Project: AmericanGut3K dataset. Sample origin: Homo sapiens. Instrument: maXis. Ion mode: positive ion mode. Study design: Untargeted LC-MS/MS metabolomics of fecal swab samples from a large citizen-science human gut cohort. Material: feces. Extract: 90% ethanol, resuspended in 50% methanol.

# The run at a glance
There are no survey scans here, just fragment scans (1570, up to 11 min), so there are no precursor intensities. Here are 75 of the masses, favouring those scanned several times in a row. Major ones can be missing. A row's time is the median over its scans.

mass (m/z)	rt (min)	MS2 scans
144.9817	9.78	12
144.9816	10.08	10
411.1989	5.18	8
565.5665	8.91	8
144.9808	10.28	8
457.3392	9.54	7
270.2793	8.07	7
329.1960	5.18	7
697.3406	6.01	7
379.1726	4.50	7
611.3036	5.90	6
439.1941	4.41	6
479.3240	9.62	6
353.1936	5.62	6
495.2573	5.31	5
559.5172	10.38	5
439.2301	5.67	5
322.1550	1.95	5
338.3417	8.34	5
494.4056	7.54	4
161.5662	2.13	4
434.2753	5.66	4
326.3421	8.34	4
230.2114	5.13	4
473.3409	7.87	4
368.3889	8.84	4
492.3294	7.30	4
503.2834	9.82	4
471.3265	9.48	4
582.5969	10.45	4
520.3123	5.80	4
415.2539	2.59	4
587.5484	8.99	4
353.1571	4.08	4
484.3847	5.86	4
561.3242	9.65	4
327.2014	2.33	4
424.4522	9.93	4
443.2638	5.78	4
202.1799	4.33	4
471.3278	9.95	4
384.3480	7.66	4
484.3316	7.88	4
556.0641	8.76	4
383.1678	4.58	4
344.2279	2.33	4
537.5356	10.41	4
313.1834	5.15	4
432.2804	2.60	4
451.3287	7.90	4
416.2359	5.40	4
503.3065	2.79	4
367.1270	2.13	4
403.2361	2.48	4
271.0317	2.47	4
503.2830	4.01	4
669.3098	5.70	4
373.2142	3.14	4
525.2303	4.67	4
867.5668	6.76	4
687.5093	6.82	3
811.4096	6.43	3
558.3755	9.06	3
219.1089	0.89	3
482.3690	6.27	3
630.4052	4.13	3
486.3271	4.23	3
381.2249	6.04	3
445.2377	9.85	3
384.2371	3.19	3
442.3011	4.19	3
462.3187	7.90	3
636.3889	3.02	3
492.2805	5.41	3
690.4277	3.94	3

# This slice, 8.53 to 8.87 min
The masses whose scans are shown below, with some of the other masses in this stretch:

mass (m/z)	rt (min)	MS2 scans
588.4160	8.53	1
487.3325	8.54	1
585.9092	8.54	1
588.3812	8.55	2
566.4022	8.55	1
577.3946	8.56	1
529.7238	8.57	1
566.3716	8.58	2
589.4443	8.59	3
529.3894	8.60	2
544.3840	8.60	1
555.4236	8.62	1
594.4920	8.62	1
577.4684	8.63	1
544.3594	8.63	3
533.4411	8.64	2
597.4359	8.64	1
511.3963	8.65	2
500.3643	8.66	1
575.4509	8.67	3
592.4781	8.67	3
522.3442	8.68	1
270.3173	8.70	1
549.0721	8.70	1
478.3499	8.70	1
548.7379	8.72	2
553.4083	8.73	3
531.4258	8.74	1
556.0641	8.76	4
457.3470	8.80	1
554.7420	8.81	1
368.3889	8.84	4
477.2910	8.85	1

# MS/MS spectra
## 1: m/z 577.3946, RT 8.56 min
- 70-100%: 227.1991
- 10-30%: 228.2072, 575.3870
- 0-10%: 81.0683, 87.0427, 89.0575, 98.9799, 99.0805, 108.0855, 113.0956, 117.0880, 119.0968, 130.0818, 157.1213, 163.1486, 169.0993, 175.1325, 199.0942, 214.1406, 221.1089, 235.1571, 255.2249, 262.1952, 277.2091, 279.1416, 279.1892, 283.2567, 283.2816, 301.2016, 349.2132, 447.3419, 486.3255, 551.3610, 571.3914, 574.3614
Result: Best ion formula, uncertain: C30H57O10+. Estimated probability 0.78.
Assigned peaks: 227.1991 C14H27O2+; 175.1325 C9H19O3+; 157.1213 C9H17O2+
Candidates for C30H56O10 [M+H]+, with the chance of each: 20% C=C(C)C(=O)OCCOCCOCCOCCOCCOCCOCCOC(=O)CCCCCCCCCCC; 13% CCCCCCCCCCCC(O)CC(=O)OC(CCCCCCC)CC(=O)OC1OC(CO)C(O)C(O)C1O; 4% CCCCCCCCCCCC(CC(=O)OC(=O)CC(O)CCCCCCC)OC1OC(CO)C(O)C(O)C1O; 63% other

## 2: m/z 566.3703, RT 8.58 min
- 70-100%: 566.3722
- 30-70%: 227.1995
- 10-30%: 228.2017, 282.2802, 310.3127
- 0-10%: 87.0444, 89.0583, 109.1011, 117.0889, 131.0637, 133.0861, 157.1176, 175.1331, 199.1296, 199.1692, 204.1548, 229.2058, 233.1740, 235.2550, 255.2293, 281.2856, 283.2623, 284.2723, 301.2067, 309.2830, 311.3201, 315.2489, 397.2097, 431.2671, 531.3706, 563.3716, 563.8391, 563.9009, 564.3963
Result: By mass alone: 133.0861 C6H13O3+, 109.1011 C8H13+, 87.0444 C4H7O2+.

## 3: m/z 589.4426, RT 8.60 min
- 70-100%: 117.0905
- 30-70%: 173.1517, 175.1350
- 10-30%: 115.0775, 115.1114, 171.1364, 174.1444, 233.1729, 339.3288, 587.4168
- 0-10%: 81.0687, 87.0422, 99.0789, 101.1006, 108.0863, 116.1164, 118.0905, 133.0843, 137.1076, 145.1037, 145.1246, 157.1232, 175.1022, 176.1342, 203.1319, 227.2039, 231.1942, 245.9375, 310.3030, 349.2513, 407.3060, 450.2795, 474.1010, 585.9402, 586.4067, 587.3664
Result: Best ion formula, uncertain: C36H61O6+. This scan alone may not settle the call.

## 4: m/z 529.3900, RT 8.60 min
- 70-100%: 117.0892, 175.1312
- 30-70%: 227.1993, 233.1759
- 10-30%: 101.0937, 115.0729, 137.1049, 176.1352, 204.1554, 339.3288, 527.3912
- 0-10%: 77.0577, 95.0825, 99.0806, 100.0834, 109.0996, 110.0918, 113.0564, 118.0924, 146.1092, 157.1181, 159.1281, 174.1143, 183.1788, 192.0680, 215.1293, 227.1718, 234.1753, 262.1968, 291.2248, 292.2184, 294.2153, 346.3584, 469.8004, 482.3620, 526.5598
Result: Best ion formula, uncertain: C33H53O5+. This scan alone may not settle the call.

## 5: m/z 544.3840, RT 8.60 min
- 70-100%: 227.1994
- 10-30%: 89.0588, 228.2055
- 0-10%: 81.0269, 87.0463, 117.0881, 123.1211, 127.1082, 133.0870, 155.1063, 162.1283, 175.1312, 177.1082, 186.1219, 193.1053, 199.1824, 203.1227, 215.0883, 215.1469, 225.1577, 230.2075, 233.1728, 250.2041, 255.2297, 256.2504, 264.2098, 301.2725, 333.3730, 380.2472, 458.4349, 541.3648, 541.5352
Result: Best ion formula, uncertain: C29H54NO8+. Estimated probability 0.54.
Assigned peaks: 255.2297 C16H31O2+; 233.1728 C12H25O4+; 227.1994 C14H27O2+; 162.1283 C11H16N+

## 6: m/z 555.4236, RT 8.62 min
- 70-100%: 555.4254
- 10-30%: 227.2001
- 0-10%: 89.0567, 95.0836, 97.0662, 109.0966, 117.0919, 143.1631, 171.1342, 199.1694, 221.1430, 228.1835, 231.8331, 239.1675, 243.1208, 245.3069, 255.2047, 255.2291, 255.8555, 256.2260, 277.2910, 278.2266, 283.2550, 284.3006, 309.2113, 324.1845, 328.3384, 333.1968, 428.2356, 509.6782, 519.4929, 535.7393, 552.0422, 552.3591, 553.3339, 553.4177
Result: [M+Na]+ of C30H60O7; a weak lead is CCCCCCCCCCCC(=O)OCCOCCOCCOCCOCCOCCCCCCCC or something close to it. This scan alone may not settle the call. Estimated probability 0.60.
Assigned peaks: 555.4254 C30H60NaO7+ precursor; 227.2001 C14H27O2+; 199.1694 C12H23O2+

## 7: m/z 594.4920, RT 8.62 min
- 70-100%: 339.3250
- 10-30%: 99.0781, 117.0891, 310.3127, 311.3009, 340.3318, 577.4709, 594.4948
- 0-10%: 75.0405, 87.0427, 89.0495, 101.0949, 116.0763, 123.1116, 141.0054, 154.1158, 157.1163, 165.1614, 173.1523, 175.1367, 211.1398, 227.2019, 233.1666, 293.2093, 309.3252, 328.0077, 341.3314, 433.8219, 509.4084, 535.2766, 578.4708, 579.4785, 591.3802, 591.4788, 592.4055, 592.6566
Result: Best ion formula, uncertain: C32H68NO8+. This ion alone may not settle the call. Much of the strong signal is not assigned to this ion.

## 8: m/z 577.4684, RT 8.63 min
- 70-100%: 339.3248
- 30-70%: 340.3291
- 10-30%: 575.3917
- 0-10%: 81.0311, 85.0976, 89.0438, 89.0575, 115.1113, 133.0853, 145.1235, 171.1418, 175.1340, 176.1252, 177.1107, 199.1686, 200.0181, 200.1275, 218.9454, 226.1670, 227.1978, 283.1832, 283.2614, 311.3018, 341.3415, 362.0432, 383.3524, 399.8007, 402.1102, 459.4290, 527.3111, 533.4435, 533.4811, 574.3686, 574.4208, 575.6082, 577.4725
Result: Best ion formula, uncertain: C32H65O8+. This scan alone may not settle the call. Estimated probability 0.81.
Assigned peaks: 577.4725 C32H65O8+ precursor; 341.3415 C22H45O2+; 339.3248 C22H43O2+; 199.1686 C12H23O2+
Candidates for C32H64O8 [M+H]+, with the chance of each: 10% CCCCCCCCCCCCCCCCCC(=O)OCCCCOCCOCCOCCOCCOCCO; 3% CCCCCCCCC=CCCCCCCCCOCCOCCOCCOCCOCCOCCOCCO; 87% other

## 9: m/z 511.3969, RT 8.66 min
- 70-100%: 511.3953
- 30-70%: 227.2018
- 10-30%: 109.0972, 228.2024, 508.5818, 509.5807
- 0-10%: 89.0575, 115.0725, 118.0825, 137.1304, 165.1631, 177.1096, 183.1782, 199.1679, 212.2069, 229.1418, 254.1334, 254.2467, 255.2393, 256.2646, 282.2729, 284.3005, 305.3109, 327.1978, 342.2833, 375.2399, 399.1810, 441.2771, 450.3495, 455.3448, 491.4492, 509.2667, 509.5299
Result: Best ion formula, uncertain: C28H56NaO6+.

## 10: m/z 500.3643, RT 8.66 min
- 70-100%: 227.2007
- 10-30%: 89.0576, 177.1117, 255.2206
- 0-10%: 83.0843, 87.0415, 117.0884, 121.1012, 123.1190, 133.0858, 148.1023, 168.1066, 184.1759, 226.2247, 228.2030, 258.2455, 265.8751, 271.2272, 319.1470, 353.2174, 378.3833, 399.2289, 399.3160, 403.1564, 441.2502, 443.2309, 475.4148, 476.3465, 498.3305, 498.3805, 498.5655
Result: By mass alone: 121.1012 C9H13+, 83.0843 C6H11+.

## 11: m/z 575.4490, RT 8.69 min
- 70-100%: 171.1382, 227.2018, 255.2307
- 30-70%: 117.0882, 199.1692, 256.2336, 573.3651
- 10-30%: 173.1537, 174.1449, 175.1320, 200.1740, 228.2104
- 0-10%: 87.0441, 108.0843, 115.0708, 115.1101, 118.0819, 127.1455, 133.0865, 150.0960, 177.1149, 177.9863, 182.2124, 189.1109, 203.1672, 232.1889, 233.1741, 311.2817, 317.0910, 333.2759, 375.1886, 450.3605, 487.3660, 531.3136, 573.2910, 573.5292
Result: The ion is C32H63O8+. This scan alone may not settle the call. Estimated probability 0.90.
Assigned peaks: 255.2307 C16H31O2+; 233.1741 C12H25O4+; 199.1692 C12H23O2+; 189.1109 C9H17O4+; 175.1320 C9H19O3+; 173.1537 C10H21O2+; 171.1382 C10H19O2+; 87.0441 C4H7O2+
Candidates for C32H62O8 [M+H]+, with the chance of each: 10% CCCCCCCCCCCC(=O)OCCOCCOCCOCCOCCOC(=O)CCCCCCCCC; 90% other

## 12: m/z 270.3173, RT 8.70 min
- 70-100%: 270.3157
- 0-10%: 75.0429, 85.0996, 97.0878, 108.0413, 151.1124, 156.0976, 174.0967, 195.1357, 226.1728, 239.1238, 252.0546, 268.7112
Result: Best ion formula, uncertain: C18H40N+. This scan alone may not settle the call.

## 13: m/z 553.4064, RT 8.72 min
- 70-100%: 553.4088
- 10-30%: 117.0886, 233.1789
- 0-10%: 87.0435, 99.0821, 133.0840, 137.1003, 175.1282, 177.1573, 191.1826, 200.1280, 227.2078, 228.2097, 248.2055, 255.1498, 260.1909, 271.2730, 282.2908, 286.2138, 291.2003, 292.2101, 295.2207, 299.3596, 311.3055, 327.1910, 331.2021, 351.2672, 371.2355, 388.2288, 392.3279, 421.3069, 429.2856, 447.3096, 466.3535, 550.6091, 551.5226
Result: Best ion formula, uncertain: C30H58NaO7+. This ion alone may not settle the call.

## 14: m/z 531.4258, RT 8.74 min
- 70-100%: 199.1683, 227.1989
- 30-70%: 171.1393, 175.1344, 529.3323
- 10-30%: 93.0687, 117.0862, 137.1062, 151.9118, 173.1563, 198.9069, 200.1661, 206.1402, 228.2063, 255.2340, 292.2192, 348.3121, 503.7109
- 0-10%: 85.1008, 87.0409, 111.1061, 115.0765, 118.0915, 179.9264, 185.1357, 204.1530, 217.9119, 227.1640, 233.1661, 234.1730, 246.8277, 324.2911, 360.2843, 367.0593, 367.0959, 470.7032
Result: Best ion formula, uncertain: C30H59O7+.

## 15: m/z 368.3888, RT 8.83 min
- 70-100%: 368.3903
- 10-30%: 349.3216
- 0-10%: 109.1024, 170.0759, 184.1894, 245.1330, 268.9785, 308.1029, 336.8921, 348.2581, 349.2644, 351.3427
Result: Best ion formula, uncertain: C24H50NO+. This scan alone may not settle the call.

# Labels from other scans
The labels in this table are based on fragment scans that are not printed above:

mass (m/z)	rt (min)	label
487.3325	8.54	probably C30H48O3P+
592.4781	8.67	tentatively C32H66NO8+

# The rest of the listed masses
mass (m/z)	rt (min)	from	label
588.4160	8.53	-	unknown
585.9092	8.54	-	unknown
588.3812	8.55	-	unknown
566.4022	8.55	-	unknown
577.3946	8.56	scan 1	tentatively C30H57O10+
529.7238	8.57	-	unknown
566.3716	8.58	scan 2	unknown
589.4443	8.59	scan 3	tentatively C36H61O6+
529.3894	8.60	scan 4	tentatively C33H53O5+
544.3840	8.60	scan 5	tentatively C29H54NO8+
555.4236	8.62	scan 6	tentatively CCCCCCCCCCCC(=O)OCCOCCOCCOCCOCCOCCCCCCCC or an isomer, C30H60O7 [M+Na]+, usually a lab contaminant
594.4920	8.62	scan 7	tentatively C32H68NO8+ (the spectrum may be mixed)
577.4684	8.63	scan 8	tentatively C32H65O8+
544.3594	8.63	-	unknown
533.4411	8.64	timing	probably [M+H]+ of the molecule that gives 555.4236 (tentatively CCCCCCCCCCCC(=O)OCCOCCOCCOCCOCCOCCCCCCCC or an isomer), usually a lab contaminant
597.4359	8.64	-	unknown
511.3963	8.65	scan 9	tentatively C28H56NaO6+
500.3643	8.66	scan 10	unknown
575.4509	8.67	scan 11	probably C32H63O8+
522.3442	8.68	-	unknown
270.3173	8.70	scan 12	tentatively C18H40N+
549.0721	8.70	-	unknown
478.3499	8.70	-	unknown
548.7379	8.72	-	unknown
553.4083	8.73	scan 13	tentatively C30H58NaO7+
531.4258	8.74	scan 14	tentatively C30H59O7+
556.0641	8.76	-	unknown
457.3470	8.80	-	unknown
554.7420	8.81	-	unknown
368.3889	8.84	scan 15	tentatively C24H50NO+
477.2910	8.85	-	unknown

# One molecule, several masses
- At 8.62 min, 2 masses probably come from one molecule, tentatively CCCCCCCCCCCC(=O)OCCOCCOCCOCCOCCOCCCCCCCC or an isomer (C30H60O7), usually a lab contaminant: 555.4236 [M+Na]+ and 533.4411 [M+H]+.